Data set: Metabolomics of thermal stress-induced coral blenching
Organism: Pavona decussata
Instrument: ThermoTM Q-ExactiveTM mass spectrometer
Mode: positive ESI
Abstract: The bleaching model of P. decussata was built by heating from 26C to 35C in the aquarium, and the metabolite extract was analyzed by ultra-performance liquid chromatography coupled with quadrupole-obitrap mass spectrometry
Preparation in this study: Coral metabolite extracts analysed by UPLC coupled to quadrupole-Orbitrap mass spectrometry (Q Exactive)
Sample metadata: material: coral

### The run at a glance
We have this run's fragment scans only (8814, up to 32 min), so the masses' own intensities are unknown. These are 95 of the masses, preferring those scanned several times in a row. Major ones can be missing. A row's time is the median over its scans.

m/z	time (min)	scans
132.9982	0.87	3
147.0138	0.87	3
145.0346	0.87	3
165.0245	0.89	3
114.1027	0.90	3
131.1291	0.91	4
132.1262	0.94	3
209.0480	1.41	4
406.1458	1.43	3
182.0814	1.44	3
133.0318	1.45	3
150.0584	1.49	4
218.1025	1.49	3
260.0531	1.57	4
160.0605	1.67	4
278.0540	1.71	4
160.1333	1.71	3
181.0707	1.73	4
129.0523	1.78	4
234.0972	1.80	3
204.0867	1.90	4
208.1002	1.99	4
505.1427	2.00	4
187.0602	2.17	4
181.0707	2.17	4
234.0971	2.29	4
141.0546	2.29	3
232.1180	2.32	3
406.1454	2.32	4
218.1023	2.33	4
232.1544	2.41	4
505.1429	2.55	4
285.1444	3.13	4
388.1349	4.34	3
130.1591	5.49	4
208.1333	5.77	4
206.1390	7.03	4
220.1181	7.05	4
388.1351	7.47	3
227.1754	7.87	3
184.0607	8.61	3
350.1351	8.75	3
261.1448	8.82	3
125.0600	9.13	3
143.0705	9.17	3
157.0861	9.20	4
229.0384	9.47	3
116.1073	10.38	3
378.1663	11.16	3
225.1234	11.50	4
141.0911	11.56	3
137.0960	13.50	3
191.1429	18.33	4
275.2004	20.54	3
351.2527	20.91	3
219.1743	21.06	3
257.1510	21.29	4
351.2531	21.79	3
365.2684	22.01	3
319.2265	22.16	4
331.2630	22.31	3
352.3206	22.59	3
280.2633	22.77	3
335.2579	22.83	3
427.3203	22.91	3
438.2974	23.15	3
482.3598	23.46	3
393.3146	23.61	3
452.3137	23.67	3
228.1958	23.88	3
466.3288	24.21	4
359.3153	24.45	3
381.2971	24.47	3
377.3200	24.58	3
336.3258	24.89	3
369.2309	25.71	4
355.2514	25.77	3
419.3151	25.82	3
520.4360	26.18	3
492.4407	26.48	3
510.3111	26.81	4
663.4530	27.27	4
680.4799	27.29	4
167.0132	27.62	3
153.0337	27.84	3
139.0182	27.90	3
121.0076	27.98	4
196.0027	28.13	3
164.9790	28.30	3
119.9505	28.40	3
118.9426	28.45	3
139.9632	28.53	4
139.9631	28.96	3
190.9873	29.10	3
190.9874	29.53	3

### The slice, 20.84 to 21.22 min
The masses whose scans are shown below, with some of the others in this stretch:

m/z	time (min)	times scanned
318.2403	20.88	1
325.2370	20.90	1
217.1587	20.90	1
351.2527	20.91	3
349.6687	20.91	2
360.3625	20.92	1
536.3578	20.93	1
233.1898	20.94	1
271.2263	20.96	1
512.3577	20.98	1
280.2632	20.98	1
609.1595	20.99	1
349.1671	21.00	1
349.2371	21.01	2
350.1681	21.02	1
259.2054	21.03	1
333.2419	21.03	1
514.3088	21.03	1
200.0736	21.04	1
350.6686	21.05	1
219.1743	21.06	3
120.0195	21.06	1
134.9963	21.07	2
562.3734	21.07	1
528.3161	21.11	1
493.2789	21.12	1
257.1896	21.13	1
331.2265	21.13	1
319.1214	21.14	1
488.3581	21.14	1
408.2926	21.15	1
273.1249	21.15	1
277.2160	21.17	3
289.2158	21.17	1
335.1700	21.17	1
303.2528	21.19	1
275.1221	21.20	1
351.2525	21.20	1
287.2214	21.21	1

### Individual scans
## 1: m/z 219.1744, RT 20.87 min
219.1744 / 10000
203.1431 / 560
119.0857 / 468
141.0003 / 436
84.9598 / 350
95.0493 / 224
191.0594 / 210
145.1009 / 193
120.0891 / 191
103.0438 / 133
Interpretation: Composition C15H23O+; not identified further.
Peak assignments:
m/z 219.1744 C15H23O+ (precursor)
m/z 203.1431 C14H19O+ (CH4 lost)
m/z 145.1009 C11H13+ (C4H10O lost)
m/z 119.0857 C9H11+
m/z 95.0493 C6H7O+

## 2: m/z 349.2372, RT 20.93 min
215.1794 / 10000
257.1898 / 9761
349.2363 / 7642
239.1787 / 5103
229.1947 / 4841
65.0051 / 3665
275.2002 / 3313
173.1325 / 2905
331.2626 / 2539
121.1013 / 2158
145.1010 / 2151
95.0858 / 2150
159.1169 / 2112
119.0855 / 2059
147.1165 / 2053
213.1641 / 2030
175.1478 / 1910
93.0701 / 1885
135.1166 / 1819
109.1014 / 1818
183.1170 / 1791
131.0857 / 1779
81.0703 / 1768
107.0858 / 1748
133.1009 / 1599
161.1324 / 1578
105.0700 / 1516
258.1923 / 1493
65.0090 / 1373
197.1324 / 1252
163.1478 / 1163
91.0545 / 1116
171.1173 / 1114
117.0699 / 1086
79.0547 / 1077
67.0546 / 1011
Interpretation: Composition C21H33O4+; not identified further.
Peak assignments:
m/z 349.2363 C21H33O4+ (precursor)
m/z 275.2002 C18H27O2+ (C3H6O2 lost)
m/z 257.1898 C18H25O+ (C3H8O3 lost)
m/z 229.1947 C17H25+
m/z 215.1794 C16H23+
m/z 213.1641 C16H21+
m/z 183.1170 C14H15+
m/z 175.1478 C13H19+
m/z 173.1325 C13H17+
m/z 171.1173 C13H15+
m/z 163.1478 C12H19+
m/z 161.1324 C12H17+
m/z 159.1169 C12H15+
m/z 147.1165 C11H15+
m/z 145.1010 C11H13+
m/z 135.1166 C10H15+
m/z 133.1009 C10H13+
m/z 131.0857 C10H11+
m/z 121.1013 C9H13+
m/z 119.0855 C9H11+
m/z 117.0699 C9H9+
m/z 109.1014 C8H13+
m/z 107.0858 C8H11+
m/z 105.0700 C8H9+
m/z 95.0858 C7H11+
m/z 93.0701 C7H9+
m/z 91.0545 C7H7+
m/z 81.0703 C6H9+
m/z 79.0547 C6H7+
m/z 67.0546 C5H7+

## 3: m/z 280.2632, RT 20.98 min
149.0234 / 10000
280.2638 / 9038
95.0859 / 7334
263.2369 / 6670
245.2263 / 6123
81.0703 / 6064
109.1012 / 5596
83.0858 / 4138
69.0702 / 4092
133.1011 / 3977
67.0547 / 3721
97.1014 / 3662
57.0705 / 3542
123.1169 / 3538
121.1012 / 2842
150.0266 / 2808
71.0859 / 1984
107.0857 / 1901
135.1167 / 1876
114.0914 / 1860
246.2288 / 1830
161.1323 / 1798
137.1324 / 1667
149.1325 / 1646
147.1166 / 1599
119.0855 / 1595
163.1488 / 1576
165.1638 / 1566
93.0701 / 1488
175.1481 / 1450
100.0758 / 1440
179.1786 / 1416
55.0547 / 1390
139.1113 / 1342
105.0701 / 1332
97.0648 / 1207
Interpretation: Composition C18H34NO+; not identified further.
Peak assignments:
m/z 280.2638 C18H34NO+ (precursor)
m/z 263.2369 C18H31O+ (NH3 lost)
m/z 245.2263 C18H29+ (H2O + NH3 lost)
m/z 165.1638 C12H21+
m/z 163.1488 C12H19+
m/z 149.1325 C11H17+
m/z 147.1166 C11H15+
m/z 139.1113 C9H15O+
m/z 137.1324 C10H17+
m/z 135.1167 C10H15+
m/z 133.1011 C10H13+
m/z 123.1169 C9H15+
m/z 121.1012 C9H13+
m/z 119.0855 C9H11+
m/z 114.0914 C6H12NO+
m/z 109.1012 C8H13+
m/z 107.0857 C8H11+
m/z 105.0701 C8H9+
m/z 100.0758 C5H10NO+
m/z 97.1014 C7H13+
m/z 97.0648 C6H9O+
m/z 95.0859 C7H11+
m/z 93.0701 C7H9+
m/z 83.0858 C6H11+
m/z 81.0703 C6H9+
m/z 71.0859 C5H11+
m/z 69.0702 C5H9+
m/z 67.0547 C5H7+
m/z 57.0705 C4H9+
m/z 55.0547 C4H7+

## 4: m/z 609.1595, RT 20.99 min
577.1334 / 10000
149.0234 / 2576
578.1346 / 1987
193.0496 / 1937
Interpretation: Mass differences fit CH4O to 577.1334. Tentative formulas, best first: C31H29O13+ 0.56. The first would be C31H28O13 as [M+H]+. If C31H29O13+: assigned ions: 577.1334 C30H25O12+, 193.0496 C10H9O4+, 149.0234 C8H5O3+. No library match.

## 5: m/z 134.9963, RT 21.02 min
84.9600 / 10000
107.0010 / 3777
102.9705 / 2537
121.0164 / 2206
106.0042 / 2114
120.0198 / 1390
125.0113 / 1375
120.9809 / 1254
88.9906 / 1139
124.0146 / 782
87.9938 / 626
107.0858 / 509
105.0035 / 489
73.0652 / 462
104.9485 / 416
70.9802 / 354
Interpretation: Likely metal adduct ion.

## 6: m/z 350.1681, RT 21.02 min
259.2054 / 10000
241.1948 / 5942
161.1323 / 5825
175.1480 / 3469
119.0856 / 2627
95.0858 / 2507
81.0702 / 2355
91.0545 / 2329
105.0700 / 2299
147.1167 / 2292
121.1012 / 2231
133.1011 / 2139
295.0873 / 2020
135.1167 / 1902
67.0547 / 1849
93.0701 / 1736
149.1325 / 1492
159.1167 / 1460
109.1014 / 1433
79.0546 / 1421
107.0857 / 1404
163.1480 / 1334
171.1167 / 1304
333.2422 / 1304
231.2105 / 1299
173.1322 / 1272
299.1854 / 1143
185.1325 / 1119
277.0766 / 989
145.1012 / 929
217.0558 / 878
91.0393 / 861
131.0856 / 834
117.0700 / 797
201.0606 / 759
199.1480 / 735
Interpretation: Fragments with one fitting formula: 171.1167 C13H15+, 159.1167 C12H15+, 149.1325 C11H17+, 147.1167 C11H15+, 145.1012 C11H13+, 135.1167 C10H15+, 133.1011 C10H13+, 131.0856 C10H11+, 121.1012 C9H13+, 119.0856 C9H11+, 117.0700 C9H9+, 109.1014 C8H13+, 107.0857 C8H11+, 105.0700 C8H9+, 95.0858 C7H11+, 93.0701 C7H9+, 91.0545 C7H7+, 91.0393 C3H7O3+, 81.0702 C6H9+, 79.0546 C6H7+, 67.0547 C5H7+. No formula scored well. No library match.

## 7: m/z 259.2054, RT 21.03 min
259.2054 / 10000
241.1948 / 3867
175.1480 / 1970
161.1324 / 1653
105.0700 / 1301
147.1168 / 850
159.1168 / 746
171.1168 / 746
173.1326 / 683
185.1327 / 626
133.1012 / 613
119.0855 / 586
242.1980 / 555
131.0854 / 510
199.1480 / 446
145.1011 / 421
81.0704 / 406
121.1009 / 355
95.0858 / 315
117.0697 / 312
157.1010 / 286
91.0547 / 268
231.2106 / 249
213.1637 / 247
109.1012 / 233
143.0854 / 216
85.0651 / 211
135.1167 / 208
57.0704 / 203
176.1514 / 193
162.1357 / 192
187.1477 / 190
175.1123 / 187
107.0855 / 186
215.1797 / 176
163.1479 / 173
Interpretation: Composition C18H27O+; not identified further. Class: Fatty Acyls.
Peak assignments:
m/z 259.2054 C18H27O+ (precursor)
m/z 241.1948 C18H25+ (H2O lost)
m/z 231.2106 C17H27+ (CO lost)
m/z 215.1797 C16H23+ (C2H4O lost)
m/z 213.1637 C16H21+ (C2H6O lost)
m/z 199.1480 C15H19+ (C3H8O lost)
m/z 187.1477 C14H19+ (C4H8O lost)
m/z 185.1327 C14H17+ (C4H10O lost)
m/z 175.1480 C13H19+ (C5H8O lost)
m/z 175.1123 C12H15O+ (C6H12 lost)
m/z 173.1326 C13H17+ (C5H10O lost)
m/z 171.1168 C13H15+ (C5H12O lost)
m/z 163.1479 C12H19+ (C6H8O lost)
m/z 161.1324 C12H17+ (C6H10O lost)
m/z 159.1168 C12H15+
m/z 157.1010 C12H13+
m/z 147.1168 C11H15+
m/z 145.1011 C11H13+
m/z 143.0854 C11H11+
m/z 135.1167 C10H15+
m/z 133.1012 C10H13+
m/z 131.0854 C10H11+
m/z 121.1009 C9H13+
m/z 119.0855 C9H11+
m/z 117.0697 C9H9+
m/z 109.1012 C8H13+
m/z 107.0855 C8H11+
m/z 105.0700 C8H9+
m/z 95.0858 C7H11+
m/z 91.0547 C7H7+
m/z 85.0651 C5H9O+
m/z 81.0704 C6H9+
m/z 57.0704 C4H9+

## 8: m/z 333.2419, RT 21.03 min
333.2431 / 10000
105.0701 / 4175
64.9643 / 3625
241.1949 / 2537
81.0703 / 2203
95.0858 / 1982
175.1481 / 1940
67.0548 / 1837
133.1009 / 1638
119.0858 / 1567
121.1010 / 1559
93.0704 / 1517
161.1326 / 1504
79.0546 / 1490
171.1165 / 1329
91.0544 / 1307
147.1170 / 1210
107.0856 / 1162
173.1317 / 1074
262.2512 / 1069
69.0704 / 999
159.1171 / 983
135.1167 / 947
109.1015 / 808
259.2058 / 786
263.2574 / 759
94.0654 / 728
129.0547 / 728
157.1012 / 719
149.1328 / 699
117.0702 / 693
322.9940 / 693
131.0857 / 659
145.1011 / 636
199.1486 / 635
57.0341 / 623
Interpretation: Composition C21H33O3+; not identified further.
Peak assignments:
m/z 333.2431 C21H33O3+ (precursor)
m/z 259.2058 C18H27O+ (C3H6O2 lost)
m/z 241.1949 C18H25+ (C3H8O3 lost)
m/z 199.1486 C15H19+
m/z 175.1481 C13H19+
m/z 171.1165 C13H15+
m/z 161.1326 C12H17+
m/z 159.1171 C12H15+
m/z 157.1012 C12H13+
m/z 149.1328 C11H17+
m/z 147.1170 C11H15+
m/z 145.1011 C11H13+
m/z 135.1167 C10H15+
m/z 133.1009 C10H13+
m/z 131.0857 C10H11+
m/z 129.0547 C6H9O3+
m/z 121.1010 C9H13+
m/z 119.0858 C9H11+
m/z 117.0702 C9H9+
m/z 109.1015 C8H13+
m/z 107.0856 C8H11+
m/z 105.0701 C8H9+
m/z 95.0858 C7H11+
m/z 93.0704 C7H9+
m/z 91.0544 C7H7+
m/z 81.0703 C6H9+
m/z 79.0546 C6H7+
m/z 69.0704 C5H9+
m/z 67.0548 C5H7+
m/z 57.0341 C3H5O+

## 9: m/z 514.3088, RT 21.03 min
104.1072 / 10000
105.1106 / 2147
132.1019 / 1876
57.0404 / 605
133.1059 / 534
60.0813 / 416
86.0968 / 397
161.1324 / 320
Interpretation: Tentative formulas, best first: C30H45NO4P+ 0.56. The first would be C30H44NO4P as [M+H]+. If C30H45NO4P+: fragments: 104.1072 C5H14NO+, 60.0813 C3H10N+. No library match.

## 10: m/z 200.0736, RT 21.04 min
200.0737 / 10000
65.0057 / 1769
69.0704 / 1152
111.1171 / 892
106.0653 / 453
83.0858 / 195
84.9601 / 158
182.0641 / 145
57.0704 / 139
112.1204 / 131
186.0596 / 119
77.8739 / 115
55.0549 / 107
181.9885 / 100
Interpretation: Fragments with one fitting formula: 106.0653 C7H8N+, 83.0858 C6H11+, 69.0704 C5H9+, 57.0704 C4H9+, 55.0549 C4H7+. No formula scored well. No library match.

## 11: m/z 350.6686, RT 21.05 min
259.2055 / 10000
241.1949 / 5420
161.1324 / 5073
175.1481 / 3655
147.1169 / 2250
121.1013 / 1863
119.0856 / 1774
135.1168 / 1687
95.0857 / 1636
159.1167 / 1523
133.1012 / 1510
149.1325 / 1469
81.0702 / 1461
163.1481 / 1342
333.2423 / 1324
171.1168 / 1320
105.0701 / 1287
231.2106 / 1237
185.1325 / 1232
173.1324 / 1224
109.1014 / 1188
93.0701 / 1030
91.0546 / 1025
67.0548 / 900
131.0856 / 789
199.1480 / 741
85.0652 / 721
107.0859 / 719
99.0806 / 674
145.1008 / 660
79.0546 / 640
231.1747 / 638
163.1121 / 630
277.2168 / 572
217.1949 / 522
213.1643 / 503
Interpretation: Fragments with one fitting formula: 149.1325 C11H17+, 147.1169 C11H15+, 145.1008 C11H13+, 135.1168 C10H15+, 133.1012 C10H13+, 131.0856 C10H11+, 121.1013 C9H13+, 119.0856 C9H11+, 109.1014 C8H13+, 107.0859 C8H11+, 105.0701 C8H9+, 99.0806 C6H11O+, 95.0857 C7H11+, 93.0701 C7H9+, 91.0546 C7H7+, 85.0652 C5H9O+, 81.0702 C6H9+, 79.0546 C6H7+, 67.0548 C5H7+. No formula scored well. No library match.

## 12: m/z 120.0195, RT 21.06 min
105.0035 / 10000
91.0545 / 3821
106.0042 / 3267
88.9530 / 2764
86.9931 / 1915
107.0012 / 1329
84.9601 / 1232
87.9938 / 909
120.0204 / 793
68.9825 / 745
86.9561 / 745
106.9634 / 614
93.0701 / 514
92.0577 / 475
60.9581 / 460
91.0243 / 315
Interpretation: No formula scored well. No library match.

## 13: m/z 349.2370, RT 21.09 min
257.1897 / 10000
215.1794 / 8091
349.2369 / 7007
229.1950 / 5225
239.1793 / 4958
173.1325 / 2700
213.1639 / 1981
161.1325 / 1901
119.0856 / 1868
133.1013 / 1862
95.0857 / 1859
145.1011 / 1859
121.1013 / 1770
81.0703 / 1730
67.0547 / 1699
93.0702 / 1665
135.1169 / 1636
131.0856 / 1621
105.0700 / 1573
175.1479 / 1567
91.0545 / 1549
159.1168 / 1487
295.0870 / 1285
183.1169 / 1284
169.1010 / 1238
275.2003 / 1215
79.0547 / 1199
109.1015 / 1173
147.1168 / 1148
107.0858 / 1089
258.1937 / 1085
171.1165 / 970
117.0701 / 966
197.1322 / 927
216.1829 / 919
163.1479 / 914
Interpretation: Composition C21H33O4+; not identified further.
Peak assignments:
m/z 349.2369 C21H33O4+ (precursor)
m/z 275.2003 C18H27O2+ (C3H6O2 lost)
m/z 257.1897 C18H25O+ (C3H8O3 lost)
m/z 239.1793 C18H23+
m/z 229.1950 C17H25+
m/z 215.1794 C16H23+
m/z 213.1639 C16H21+
m/z 183.1169 C14H15+
m/z 175.1479 C13H19+
m/z 173.1325 C13H17+
m/z 171.1165 C13H15+
m/z 169.1010 C13H13+
m/z 163.1479 C12H19+
m/z 161.1325 C12H17+
m/z 159.1168 C12H15+
m/z 147.1168 C11H15+
m/z 145.1011 C11H13+
m/z 135.1169 C10H15+
m/z 133.1013 C10H13+
m/z 131.0856 C10H11+
m/z 121.1013 C9H13+
m/z 119.0856 C9H11+
m/z 117.0701 C9H9+
m/z 109.1015 C8H13+
m/z 107.0858 C8H11+
m/z 105.0700 C8H9+
m/z 95.0857 C7H11+
m/z 93.0702 C7H9+
m/z 91.0545 C7H7+
m/z 81.0703 C6H9+
m/z 79.0547 C6H7+
m/z 67.0547 C5H7+

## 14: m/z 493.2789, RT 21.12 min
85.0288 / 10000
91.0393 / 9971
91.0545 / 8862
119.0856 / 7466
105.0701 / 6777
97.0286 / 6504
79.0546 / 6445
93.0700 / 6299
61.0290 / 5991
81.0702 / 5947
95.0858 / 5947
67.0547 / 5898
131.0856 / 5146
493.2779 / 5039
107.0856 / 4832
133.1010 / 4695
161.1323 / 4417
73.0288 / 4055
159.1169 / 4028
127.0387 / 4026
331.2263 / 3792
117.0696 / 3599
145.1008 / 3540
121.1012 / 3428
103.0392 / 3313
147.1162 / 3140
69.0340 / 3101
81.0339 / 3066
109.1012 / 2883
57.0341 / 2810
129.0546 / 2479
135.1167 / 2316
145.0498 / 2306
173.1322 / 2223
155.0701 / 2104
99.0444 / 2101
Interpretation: Composition C27H41O8+; not identified further.
Peak assignments:
m/z 493.2779 C27H41O8+ (precursor)
m/z 331.2263 C21H31O3+
m/z 173.1322 C13H17+
m/z 161.1323 C12H17+
m/z 159.1169 C12H15+
m/z 155.0701 C8H11O3+
m/z 147.1162 C11H15+
m/z 145.1008 C11H13+
m/z 145.0498 C6H9O4+
m/z 135.1167 C10H15+
m/z 133.1010 C10H13+
m/z 131.0856 C10H11+
m/z 129.0546 C6H9O3+
m/z 127.0387 C6H7O3+
m/z 121.1012 C9H13+
m/z 119.0856 C9H11+
m/z 117.0696 C9H9+
m/z 109.1012 C8H13+
m/z 107.0856 C8H11+
m/z 105.0701 C8H9+
m/z 103.0392 C4H7O3+
m/z 99.0444 C5H7O2+
m/z 97.0286 C5H5O2+
m/z 95.0858 C7H11+
m/z 93.0700 C7H9+
m/z 91.0545 C7H7+
m/z 91.0393 C3H7O3+
m/z 85.0288 C4H5O2+
m/z 81.0702 C6H9+
m/z 81.0339 C5H5O+
m/z 79.0546 C6H7+
m/z 73.0288 C3H5O2+
m/z 69.0340 C4H5O+
m/z 67.0547 C5H7+
m/z 61.0290 C2H5O2+
m/z 57.0341 C3H5O+

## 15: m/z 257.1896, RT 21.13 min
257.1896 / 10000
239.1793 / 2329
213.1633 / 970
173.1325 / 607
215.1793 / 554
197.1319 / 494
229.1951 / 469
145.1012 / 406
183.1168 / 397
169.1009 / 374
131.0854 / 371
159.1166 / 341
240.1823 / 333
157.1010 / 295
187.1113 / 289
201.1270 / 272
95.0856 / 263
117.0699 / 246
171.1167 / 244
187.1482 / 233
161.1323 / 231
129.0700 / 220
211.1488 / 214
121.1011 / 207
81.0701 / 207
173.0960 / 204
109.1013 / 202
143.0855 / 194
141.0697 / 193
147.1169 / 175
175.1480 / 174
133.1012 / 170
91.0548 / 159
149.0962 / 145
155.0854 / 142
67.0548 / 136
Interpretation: Composition C18H25O+; not identified further.
Peak assignments:
m/z 257.1896 C18H25O+ (precursor)
m/z 239.1793 C18H23+ (H2O lost)
m/z 229.1951 C17H25+ (CO lost)
m/z 215.1793 C16H23+ (C2H2O lost)
m/z 213.1633 C16H21+ (C2H4O lost)
m/z 211.1488 C16H19+ (C2H6O lost)
m/z 201.1270 C14H17O+ (C4H8 lost)
m/z 197.1319 C15H17+ (C3H8O lost)
m/z 187.1482 C14H19+ (C4H6O lost)
m/z 187.1113 C13H15O+ (C5H10 lost)
m/z 183.1168 C14H15+ (C4H10O lost)
m/z 175.1480 C13H19+ (C5H6O lost)
m/z 173.1325 C13H17+ (C5H8O lost)
m/z 173.0960 C12H13O+ (C6H12 lost)
m/z 171.1167 C13H15+ (C5H10O lost)
m/z 169.1009 C13H13+ (C5H12O lost)
m/z 161.1323 C12H17+ (C6H8O lost)
m/z 159.1166 C12H15+ (C6H10O lost)
m/z 157.1010 C12H13+
m/z 155.0854 C12H11+
m/z 149.0962 C10H13O+
m/z 147.1169 C11H15+
m/z 145.1012 C11H13+
m/z 143.0855 C11H11+
m/z 141.0697 C11H9+
m/z 133.1012 C10H13+
m/z 131.0854 C10H11+
m/z 129.0700 C10H9+
m/z 121.1011 C9H13+
m/z 117.0699 C9H9+
m/z 109.1013 C8H13+
m/z 95.0856 C7H11+
m/z 91.0548 C7H7+
m/z 81.0701 C6H9+
m/z 67.0548 C5H7+

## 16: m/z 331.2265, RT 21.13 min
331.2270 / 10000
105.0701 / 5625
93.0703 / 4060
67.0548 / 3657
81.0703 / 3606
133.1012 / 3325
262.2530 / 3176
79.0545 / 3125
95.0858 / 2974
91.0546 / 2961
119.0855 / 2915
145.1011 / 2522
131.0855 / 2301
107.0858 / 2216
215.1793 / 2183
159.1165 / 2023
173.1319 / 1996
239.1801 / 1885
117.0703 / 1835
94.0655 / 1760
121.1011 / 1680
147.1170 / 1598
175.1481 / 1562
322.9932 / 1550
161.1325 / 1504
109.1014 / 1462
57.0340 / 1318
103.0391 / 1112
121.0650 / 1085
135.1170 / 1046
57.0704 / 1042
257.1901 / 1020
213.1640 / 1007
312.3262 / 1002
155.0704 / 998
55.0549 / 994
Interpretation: Composition C21H31O3+; not identified further.
Peak assignments:
m/z 331.2270 C21H31O3+ (precursor)
m/z 257.1901 C18H25O+ (C3H6O2 lost)
m/z 239.1801 C18H23+ (C3H8O3 lost)
m/z 215.1793 C16H23+
m/z 213.1640 C16H21+
m/z 175.1481 C13H19+
m/z 173.1319 C13H17+
m/z 161.1325 C12H17+
m/z 159.1165 C12H15+
m/z 155.0704 C8H11O3+
m/z 147.1170 C11H15+
m/z 145.1011 C11H13+
m/z 135.1170 C10H15+
m/z 133.1012 C10H13+
m/z 131.0855 C10H11+
m/z 121.1011 C9H13+
m/z 121.0650 C8H9O+
m/z 119.0855 C9H11+
m/z 117.0703 C9H9+
m/z 109.1014 C8H13+
m/z 107.0858 C8H11+
m/z 105.0701 C8H9+
m/z 103.0391 C4H7O3+
m/z 95.0858 C7H11+
m/z 93.0703 C7H9+
m/z 91.0546 C7H7+
m/z 81.0703 C6H9+
m/z 79.0545 C6H7+
m/z 67.0548 C5H7+
m/z 57.0704 C4H9+
m/z 57.0340 C3H5O+
m/z 55.0549 C4H7+

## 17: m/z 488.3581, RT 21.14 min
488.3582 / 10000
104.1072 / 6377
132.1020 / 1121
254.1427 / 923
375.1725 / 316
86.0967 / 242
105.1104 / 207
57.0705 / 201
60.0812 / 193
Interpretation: Likely CCCCCCC=CCCCCCCCC(=O)OCC(O)COC(OCC[N+](C)(C)C)C(=O)[O-] or a close isomer (C26H49NO7, [M+H]+).
Peak assignments:
m/z 488.3582 C26H50NO7+ (precursor)
m/z 132.1020 C6H14NO2+
m/z 104.1072 C5H14NO+

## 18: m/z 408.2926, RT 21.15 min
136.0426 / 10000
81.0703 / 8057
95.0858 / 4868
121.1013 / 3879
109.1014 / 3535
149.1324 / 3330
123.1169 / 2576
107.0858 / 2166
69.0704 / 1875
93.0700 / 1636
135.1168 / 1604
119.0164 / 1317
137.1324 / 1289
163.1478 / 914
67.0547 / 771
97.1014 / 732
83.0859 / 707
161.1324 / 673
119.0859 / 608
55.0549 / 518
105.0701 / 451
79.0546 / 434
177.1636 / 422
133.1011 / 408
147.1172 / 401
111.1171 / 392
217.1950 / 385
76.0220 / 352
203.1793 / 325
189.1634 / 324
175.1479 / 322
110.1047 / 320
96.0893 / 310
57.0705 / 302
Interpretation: Likely formula C24H41NO2S ([M+H]+, ion C24H42NO2S+).
Possible structures for C24H41NO2S [M+H]+ (probability):
COC(=O)C(N)CSCC=C(C)CCC=C(C)CCC=C(C)CCC=C(C)C 37%
COC(=O)C(CS)NCC=C(C)CCC=C(C)CCC=C(C)CCC=C(C)C 4%
COC(=O)C(N)CSC(C=C(C)CCC=C(C)C)CC=C(C)CCC=C(C)C 3%
other 56%
Peak assignments:
m/z 177.1636 C13H21+
m/z 163.1478 C12H19+
m/z 161.1324 C12H17+
m/z 149.1324 C11H17+
m/z 147.1172 C11H15+
m/z 137.1324 C10H17+
m/z 136.0426 C4H10NO2S+
m/z 135.1168 C10H15+
m/z 133.1011 C10H13+
m/z 123.1169 C9H15+
m/z 121.1013 C9H13+
m/z 119.0859 C9H11+
m/z 119.0164 C4H7O2S+
m/z 109.1014 C8H13+
m/z 107.0858 C8H11+
m/z 105.0701 C8H9+
m/z 97.1014 C7H13+
m/z 95.0858 C7H11+
m/z 93.0700 C7H9+
m/z 83.0859 C6H11+
m/z 81.0703 C6H9+
m/z 79.0546 C6H7+
m/z 69.0704 C5H9+
m/z 67.0547 C5H7+
m/z 55.0549 C4H7+

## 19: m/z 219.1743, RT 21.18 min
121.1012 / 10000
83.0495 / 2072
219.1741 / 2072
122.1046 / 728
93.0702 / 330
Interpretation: Composition C15H23O+; not identified further. Class: Prenol lipids.
Peak assignments:
m/z 219.1741 C15H23O+ (precursor)
m/z 121.1012 C9H13+ (C6H10O lost)
m/z 83.0495 C5H7O+

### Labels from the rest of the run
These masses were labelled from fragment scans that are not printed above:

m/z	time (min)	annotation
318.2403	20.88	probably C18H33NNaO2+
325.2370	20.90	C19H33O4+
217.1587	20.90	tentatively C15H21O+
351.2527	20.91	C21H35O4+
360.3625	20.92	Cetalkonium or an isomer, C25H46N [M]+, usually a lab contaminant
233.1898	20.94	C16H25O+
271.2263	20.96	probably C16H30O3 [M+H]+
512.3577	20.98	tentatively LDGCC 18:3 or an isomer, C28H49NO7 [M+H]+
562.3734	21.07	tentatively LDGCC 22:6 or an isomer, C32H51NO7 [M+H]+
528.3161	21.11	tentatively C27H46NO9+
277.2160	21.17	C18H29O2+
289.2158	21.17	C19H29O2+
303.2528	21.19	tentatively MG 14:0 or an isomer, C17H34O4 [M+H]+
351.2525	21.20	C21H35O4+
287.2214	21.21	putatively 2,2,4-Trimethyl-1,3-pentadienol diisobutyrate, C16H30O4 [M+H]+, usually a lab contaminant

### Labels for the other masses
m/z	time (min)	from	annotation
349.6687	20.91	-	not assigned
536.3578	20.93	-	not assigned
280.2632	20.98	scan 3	C18H34NO+
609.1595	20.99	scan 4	not assigned
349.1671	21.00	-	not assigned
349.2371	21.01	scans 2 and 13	C21H33O4+
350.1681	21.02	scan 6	not assigned
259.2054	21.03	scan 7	C18H27O+
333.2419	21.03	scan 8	C21H33O3+
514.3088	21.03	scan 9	not assigned
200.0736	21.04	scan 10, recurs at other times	not assigned (perhaps background, or a peak's tail)
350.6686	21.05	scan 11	not assigned
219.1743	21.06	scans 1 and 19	C15H23O+
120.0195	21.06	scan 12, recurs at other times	not assigned (perhaps background, or a peak's tail)
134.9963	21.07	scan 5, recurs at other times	probably a metal adduct ion (perhaps background, or a peak's tail)
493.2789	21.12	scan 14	C27H41O8+
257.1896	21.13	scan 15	C18H25O+
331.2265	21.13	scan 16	C21H31O3+
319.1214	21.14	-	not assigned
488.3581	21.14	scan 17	likely CCCCCCC=CCCCCCCCC(=O)OCC(O)COC(OCC[N+](C)(C)C)C(=O)[O-] or an isomer, C26H49NO7 [M+H]+
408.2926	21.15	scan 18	probably C24H41NO2S [M+H]+
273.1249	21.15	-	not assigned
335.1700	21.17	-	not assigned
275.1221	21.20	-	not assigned